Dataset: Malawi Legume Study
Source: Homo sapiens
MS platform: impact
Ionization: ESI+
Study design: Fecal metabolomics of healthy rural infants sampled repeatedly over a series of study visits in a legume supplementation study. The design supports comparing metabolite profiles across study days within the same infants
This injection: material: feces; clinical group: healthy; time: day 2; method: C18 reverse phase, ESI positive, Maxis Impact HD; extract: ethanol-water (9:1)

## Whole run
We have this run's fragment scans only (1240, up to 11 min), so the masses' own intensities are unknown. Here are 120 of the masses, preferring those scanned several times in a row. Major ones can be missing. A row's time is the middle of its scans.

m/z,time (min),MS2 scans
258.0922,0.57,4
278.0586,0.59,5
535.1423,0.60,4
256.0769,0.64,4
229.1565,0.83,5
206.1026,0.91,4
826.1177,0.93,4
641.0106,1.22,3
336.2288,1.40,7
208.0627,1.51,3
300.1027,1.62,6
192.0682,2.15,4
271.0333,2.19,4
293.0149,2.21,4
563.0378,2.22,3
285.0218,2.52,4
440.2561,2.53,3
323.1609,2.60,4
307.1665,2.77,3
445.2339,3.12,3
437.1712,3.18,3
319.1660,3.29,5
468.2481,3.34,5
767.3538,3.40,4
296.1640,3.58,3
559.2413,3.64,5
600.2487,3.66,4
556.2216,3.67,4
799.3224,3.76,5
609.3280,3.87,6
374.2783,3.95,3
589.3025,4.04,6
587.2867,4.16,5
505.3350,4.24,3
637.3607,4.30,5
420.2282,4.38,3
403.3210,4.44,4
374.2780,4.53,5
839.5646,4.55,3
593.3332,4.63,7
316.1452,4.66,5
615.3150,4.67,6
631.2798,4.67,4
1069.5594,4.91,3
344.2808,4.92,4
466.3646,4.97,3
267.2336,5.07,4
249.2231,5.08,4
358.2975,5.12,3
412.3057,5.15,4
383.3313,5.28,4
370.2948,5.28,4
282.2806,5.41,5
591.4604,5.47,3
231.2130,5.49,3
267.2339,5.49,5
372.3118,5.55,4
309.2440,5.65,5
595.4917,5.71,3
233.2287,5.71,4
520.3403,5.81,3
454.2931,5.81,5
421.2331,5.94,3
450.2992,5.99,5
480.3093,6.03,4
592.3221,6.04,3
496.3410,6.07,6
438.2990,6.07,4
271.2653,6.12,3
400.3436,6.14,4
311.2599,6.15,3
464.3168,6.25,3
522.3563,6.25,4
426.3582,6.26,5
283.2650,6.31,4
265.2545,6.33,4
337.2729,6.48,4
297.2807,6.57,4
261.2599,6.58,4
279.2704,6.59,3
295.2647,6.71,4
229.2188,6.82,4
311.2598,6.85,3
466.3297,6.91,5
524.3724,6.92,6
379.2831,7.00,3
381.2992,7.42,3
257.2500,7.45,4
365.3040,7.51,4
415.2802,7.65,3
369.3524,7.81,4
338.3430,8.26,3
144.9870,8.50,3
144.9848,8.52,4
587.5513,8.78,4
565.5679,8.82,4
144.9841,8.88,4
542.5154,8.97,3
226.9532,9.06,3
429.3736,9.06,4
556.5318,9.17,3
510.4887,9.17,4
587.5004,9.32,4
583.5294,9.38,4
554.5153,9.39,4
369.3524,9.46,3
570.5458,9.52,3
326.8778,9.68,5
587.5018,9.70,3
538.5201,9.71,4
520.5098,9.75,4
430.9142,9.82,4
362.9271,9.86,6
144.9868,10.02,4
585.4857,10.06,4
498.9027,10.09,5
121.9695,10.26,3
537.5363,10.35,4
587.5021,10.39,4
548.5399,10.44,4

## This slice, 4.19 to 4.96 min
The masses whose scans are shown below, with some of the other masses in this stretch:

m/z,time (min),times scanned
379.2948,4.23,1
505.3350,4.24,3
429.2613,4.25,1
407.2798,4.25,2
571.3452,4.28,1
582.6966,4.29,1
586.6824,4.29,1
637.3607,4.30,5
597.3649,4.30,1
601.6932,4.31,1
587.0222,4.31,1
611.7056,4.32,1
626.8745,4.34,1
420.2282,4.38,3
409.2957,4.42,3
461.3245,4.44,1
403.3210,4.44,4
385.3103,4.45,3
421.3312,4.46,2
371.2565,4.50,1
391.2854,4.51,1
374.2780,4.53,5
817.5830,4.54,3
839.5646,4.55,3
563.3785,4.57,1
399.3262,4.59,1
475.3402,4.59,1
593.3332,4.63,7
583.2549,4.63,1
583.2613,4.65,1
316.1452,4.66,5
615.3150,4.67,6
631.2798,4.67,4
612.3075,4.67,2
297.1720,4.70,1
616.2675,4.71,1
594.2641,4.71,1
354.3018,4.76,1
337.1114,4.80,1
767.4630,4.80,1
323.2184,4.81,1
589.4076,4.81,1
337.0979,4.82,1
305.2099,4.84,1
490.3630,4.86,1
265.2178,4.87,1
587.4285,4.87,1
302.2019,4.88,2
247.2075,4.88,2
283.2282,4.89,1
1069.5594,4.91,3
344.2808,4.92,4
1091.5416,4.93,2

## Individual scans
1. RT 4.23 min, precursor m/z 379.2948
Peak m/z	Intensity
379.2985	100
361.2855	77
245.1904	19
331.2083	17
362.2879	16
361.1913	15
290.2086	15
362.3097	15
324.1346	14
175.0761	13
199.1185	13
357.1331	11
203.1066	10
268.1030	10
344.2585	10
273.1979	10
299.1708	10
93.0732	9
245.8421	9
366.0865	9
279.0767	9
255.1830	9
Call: Tentative composition C22H39N2O3+. This scan alone may not settle the call.

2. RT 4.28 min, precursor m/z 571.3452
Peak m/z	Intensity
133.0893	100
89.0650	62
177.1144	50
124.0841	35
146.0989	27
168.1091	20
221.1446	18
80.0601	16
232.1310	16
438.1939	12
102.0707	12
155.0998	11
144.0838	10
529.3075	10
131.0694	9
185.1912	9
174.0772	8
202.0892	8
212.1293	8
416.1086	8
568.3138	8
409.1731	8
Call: Tentative composition C30H51O10+. This scan alone may not settle the call. Some main peaks are unassigned, so the spectrum may be mixed.

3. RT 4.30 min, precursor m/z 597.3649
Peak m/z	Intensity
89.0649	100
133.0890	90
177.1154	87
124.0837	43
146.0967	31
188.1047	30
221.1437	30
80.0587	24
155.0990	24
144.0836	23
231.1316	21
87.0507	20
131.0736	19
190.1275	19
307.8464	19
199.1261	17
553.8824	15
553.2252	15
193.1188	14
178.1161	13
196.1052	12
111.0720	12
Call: Tentative composition C33H49N4O6+. This scan alone may not settle the call.

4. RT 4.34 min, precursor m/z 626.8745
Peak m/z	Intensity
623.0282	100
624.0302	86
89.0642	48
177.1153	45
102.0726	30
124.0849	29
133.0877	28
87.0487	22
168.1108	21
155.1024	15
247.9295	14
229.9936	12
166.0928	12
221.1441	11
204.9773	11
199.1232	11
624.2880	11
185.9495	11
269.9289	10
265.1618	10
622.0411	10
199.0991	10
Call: No confident match or formula.

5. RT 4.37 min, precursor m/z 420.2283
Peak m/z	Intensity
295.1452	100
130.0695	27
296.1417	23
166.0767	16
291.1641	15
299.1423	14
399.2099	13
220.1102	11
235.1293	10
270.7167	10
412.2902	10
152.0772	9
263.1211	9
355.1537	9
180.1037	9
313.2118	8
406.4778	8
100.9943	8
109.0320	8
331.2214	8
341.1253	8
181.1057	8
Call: Tentative composition C25H30N3O3+. Estimated probability 0.55.
Annotated peaks: 295.1452 C18H19N2O2+ | 299.1423 C22H19O+
Ranked candidates for C25H29N3O3 [M+H]+: COc1nc(OCc2cccc(-c3ccccc3)c2C)ccc1CNCCNC(C)=O (14%) | not listed (86%)

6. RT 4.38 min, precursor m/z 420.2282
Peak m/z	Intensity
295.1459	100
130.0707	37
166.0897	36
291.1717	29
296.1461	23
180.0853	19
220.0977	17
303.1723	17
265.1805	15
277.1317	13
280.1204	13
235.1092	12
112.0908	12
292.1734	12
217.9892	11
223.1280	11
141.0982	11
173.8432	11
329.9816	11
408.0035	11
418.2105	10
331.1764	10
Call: Tentative composition C25H30N3O3+. This scan alone may not settle the call. Estimated probability 0.80.
Annotated peaks: 220.0977 C12H14NO3+ | 235.1092 C12H15N2O3+ | 265.1805 C16H25O3+ | 277.1317 C18H17N2O+ | 291.1717 C16H23N2O3+

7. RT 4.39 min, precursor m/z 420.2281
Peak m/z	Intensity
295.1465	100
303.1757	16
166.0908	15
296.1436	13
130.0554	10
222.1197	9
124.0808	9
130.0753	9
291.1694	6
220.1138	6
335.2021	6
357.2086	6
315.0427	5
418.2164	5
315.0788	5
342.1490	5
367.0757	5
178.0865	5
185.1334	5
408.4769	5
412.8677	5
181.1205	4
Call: Tentative composition C25H30N3O3+. Estimated probability 0.52.
Annotated peaks: 178.0865 C10H12NO2+ | 185.1334 C14H17+ | 220.1138 C16H14N+ | 291.1694 C16H23N2O3+ | 296.1436 C22H18N+ | 303.1757 C22H23O+ | 335.2021 C23H27O2+ loss of C2H3N3O | 342.1490 C23H20NO2+

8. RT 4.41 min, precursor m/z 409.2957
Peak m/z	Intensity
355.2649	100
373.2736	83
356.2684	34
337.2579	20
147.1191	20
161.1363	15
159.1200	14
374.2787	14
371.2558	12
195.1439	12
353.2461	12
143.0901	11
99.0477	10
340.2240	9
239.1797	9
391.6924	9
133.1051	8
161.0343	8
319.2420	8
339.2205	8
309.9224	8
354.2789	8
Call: [M+H]+ of C24H40O5; a weak lead is Muricholic acid, CC(CCC(=O)O)C1CCC2C3C(O)C(O)C4CC(O)CCC4(C)C3CCC12C or something close to it. Estimated probability 0.56.
Annotated peaks: 319.2420 C24H31+ | 355.2649 C24H35O2+ loss of 3 H2O | 373.2736 C24H37O3+ loss of 2 H2O
Ranked candidates for C24H40O5 [M+H]+: Muricholic acid, CC(CCC(=O)O)C1CCC2C3C(O)C(O)C4CC(O)CCC4(C)C3CCC12C (26%) | not listed (74%)

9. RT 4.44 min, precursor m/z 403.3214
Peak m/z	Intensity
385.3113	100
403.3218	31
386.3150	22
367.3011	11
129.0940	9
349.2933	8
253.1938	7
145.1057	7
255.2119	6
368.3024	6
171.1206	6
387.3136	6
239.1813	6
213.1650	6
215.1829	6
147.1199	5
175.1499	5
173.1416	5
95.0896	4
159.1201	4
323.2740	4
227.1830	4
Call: The ion is C26H43O3+. This scan alone may not settle the call. Estimated probability 0.96.
Annotated peaks: 213.1650 C16H21+ | 255.2119 C19H27+ | 323.2740 C24H35+ | 367.3011 C26H39O+ loss of 2 H2O | 385.3113 C26H41O2+ loss of H2O | 403.3218 precursor

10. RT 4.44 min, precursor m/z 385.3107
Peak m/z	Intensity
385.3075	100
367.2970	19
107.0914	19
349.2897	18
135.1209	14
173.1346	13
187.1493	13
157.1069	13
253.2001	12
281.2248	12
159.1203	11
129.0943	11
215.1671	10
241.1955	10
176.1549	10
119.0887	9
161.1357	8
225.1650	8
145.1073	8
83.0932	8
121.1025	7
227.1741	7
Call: Tentative composition C26H41O2+.

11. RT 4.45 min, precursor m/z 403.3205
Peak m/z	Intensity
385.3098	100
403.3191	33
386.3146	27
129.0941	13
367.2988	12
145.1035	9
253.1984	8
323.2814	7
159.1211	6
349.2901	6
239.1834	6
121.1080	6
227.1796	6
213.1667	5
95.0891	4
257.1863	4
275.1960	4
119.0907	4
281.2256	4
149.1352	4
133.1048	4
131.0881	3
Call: The ion is C26H43O3+. This scan alone may not settle the call. Estimated probability 0.96.
Annotated peaks: 227.1796 C17H23+ | 349.2901 C26H37+ loss of 3 H2O | 367.2988 C26H39O+ loss of 2 H2O | 385.3098 C26H41O2+ loss of H2O | 403.3191 precursor

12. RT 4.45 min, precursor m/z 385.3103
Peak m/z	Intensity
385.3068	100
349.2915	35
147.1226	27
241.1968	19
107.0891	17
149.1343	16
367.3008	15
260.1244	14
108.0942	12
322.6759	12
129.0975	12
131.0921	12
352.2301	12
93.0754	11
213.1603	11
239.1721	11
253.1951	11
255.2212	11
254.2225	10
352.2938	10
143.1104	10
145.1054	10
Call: Tentative composition C26H41O2+.

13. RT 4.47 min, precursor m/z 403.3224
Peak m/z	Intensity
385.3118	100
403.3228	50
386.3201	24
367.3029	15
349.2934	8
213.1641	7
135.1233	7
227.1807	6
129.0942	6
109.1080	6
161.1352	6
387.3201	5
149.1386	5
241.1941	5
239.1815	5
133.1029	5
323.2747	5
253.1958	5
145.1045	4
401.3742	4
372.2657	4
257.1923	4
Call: The ion is C26H43O3+. This scan alone may not settle the call. Estimated probability 0.96.
Annotated peaks: 213.1641 C16H21+ | 227.1807 C17H23+ | 241.1941 C18H25+ | 323.2747 C24H35+ | 385.3118 C26H41O2+ loss of H2O | 403.3228 precursor

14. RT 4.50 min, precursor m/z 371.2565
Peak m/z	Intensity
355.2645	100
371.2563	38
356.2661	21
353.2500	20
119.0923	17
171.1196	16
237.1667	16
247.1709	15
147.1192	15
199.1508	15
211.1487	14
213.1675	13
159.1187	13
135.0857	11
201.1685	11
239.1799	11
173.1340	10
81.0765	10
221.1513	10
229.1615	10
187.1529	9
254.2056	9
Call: Tentative composition C24H35O3+.

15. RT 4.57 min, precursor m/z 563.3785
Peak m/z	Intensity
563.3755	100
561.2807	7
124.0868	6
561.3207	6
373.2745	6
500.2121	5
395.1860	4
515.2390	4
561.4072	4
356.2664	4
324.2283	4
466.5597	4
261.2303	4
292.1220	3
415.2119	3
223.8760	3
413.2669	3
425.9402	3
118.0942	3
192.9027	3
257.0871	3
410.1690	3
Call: The ion is C27H56NaO10+. This ion alone may not settle the call.

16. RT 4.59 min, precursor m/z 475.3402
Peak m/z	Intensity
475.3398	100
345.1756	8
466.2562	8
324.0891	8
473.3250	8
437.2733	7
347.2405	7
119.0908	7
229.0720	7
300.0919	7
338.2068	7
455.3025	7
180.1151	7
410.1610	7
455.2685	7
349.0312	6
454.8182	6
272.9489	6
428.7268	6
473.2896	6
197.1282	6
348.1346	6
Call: Tentative composition C29H47O5+. This scan alone may not settle the call.

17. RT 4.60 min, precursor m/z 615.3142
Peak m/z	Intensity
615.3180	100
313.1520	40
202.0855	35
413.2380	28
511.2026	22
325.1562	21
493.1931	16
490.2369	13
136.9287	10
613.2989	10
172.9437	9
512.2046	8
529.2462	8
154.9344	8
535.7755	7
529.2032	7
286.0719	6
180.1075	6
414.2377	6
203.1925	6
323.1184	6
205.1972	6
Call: Tentative composition C33H44N4NaO6+. Estimated probability 0.60. Likely class: Tetrapyrroles and derivatives.
Annotated peaks: 286.0719 C15H12NO5+ | 323.1184 C22H15N2O+ | 529.2032 C27H30N4NaO6+ loss of C6H14 | 615.3180 precursor
Ranked candidates for C33H44N4O6 [M+Na]+: Urobilinogen, CCC1=C(C)C(Cc2[nH]c(Cc3[nH]c(CC4NC(=O)C(C)=C4CC)c(C)c3CCC(=O)O)c(CCC(=O)O)c2C)NC1=O (47%) | not listed (53%)

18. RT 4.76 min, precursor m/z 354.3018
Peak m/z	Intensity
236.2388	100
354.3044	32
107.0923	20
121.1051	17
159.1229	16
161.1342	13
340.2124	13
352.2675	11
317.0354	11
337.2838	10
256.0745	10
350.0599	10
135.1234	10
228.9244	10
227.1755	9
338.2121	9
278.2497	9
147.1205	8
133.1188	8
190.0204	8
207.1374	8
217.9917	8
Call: The ion is C21H40NO3+. This scan alone may not settle the call.

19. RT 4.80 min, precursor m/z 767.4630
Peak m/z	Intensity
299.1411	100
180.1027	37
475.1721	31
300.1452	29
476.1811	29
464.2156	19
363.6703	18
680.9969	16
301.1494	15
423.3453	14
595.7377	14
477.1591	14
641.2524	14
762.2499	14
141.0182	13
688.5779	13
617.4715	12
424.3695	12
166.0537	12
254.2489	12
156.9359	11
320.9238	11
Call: Tentative composition C41H67O13+. This scan alone may not settle the call. Some main peaks are unassigned, so the spectrum may be mixed.

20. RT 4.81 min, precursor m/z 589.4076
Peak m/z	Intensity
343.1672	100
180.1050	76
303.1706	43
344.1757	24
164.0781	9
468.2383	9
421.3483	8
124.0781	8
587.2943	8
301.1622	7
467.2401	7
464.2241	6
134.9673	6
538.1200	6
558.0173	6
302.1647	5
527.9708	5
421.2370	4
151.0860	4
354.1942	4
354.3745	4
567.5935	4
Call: Tentative composition C35H57O7+. This scan alone may not settle the call. Some main peaks are unassigned, so the spectrum may be mixed.

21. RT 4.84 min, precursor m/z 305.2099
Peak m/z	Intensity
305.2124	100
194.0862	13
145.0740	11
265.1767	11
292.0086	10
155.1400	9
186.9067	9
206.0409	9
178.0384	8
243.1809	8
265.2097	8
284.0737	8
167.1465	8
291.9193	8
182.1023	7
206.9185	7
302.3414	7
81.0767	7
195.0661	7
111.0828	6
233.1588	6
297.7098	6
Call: Tentative composition C19H29O3+. This scan alone may not settle the call.

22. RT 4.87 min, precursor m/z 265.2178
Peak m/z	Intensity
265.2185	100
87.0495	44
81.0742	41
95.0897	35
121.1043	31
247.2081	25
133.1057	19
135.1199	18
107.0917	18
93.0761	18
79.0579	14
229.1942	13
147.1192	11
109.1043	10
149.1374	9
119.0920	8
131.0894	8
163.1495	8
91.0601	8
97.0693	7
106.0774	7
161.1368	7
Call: Tentative composition C17H29O2+. Some main peaks are unassigned, so the spectrum may be mixed.

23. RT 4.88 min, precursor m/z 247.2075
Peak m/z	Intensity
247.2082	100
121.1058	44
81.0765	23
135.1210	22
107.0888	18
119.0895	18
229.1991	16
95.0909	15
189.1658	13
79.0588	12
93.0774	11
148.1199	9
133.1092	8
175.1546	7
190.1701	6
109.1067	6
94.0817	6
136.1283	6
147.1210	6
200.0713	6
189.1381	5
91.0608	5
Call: Not annotated.

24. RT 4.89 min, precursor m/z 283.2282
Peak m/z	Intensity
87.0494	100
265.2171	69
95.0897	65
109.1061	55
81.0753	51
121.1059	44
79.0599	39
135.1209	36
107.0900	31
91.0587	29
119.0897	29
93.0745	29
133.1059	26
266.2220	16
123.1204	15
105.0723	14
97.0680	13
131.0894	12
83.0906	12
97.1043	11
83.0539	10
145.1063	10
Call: Tentative composition C17H31O3+. Some main peaks are unassigned, so the spectrum may be mixed.

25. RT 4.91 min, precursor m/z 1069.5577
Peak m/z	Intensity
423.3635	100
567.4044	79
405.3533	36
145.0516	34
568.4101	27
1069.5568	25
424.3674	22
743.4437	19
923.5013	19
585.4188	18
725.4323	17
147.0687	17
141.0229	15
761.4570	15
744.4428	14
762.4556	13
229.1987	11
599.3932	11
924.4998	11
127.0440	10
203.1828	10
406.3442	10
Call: [M+H]+ of C54H84O21; a weak lead is Soyasaponin bg, CC1=C(O)C(=O)CC(OC2CC(C)(C)CC3C4=CCC5C6(C)CCC(OC7OC(C(=O)O)C(O)C(O)C7OC7OC(CO)C(O)C(O)C7OC7OC(C)C(O)C(O)C7O)C(C)(CO)C6CCC5(C)C4(C)CCC23C)O1 or something close to it. Estimated probability 0.59.
Annotated peaks: 405.3533 C30H45+ | 423.3635 C30H47O+ | 599.3932 C36H55O7+ | 725.4323 C35H65O15+ | 743.4437 C35H67O16+ | 761.4570 C35H69O17+ | 923.5013 C48H75O17+ | 1069.5568 precursor

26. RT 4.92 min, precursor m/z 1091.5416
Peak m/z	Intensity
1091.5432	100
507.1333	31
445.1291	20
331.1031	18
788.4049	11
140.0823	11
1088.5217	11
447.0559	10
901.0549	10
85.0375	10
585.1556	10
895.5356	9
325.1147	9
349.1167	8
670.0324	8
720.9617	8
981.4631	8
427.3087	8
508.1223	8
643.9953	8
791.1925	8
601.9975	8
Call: Appears at about the same time as scan 25, and the two masses fit one molecule, C54H84O21, as [M+H]+ there and [M+Na]+ here. [M+Na]+ of C54H84O21; probably Soyasaponin bg, CC1=C(O)C(=O)CC(OC2CC(C)(C)CC3C4=CCC5C6(C)CCC(OC7OC(C(=O)O)C(O)C(O)C7OC7OC(CO)C(O)C(O)C7OC7OC(C)C(O)C(O)C7O)C(C)(CO)C6CCC5(C)C4(C)CCC23C)O1 or a near isomer. Estimated probability 0.81.
Annotated peaks: 325.1147 C12H21O10+ | 331.1031 C14H19O9+ | 427.3087 C24H43O6+ | 1091.5432 precursor

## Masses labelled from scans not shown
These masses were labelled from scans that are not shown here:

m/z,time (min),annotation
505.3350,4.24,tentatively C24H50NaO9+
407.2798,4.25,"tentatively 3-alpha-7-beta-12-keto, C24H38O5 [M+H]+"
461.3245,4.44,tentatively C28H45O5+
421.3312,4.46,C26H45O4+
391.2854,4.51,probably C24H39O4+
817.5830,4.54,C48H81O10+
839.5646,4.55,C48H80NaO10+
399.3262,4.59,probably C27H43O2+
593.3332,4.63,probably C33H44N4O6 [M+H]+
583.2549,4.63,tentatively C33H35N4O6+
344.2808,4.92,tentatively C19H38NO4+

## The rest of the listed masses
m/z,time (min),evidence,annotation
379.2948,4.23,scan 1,tentatively C22H39N2O3+
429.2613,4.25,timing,probably [M+Na]+ of the molecule that gives 407.2798 (tentatively 3-alpha-7-beta-12-keto)
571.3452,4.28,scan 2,tentatively C30H51O10+ (the spectrum may be mixed)
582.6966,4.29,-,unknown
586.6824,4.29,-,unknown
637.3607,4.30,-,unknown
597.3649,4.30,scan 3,tentatively C33H49N4O6+
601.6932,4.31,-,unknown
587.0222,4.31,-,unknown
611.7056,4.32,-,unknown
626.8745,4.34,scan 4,unknown
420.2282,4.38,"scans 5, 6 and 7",tentatively C25H30N3O3+
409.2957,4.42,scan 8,"tentatively Muricholic acid or an isomer, C24H40O5 [M+H]+"
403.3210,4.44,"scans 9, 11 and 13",probably C26H43O3+
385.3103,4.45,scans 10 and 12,tentatively C26H41O2+
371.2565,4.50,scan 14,tentatively C24H35O3+
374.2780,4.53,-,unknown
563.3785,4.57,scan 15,probably C27H56NaO10+
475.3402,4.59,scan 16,tentatively C29H47O5+
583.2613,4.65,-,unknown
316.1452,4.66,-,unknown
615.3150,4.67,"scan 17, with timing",probably [M+Na]+ of the molecule that gives 593.3332 (C33H44N4O6)
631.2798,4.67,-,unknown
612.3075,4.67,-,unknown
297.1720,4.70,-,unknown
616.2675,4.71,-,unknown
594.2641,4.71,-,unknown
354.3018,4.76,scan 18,probably C21H40NO3+
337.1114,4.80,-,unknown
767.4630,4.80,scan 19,tentatively C41H67O13+ (the spectrum may be mixed)
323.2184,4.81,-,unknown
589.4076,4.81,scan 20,tentatively C35H57O7+ (the spectrum may be mixed)
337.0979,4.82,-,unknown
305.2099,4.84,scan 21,tentatively C19H29O3+
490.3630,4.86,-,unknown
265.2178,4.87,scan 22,tentatively C17H29O2+ (the spectrum may be mixed)
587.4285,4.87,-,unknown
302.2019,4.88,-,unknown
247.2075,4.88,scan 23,unknown
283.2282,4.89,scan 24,tentatively C17H31O3+ (the spectrum may be mixed)
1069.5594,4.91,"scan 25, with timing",probably [M+H]+ of the molecule that gives 1091.5416 (likely Soyasaponin bg or an isomer)
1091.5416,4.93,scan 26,"likely Soyasaponin bg or an isomer, C54H84O21 [M+Na]+"

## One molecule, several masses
- At 4.25 min, 2 masses probably come from one molecule, tentatively 3-alpha-7-beta-12-keto (C24H38O5): 407.2798 [M+H]+ and 429.2613 [M+Na]+.
- At 4.63 min, 2 masses probably come from one molecule, C33H44N4O6: 593.3332 [M+H]+ and 615.3150 [M+Na]+.
- At 4.93 min, 2 masses probably come from one molecule, likely Soyasaponin bg or an isomer (C54H84O21): 1091.5416 [M+Na]+ and 1069.5594 [M+H]+.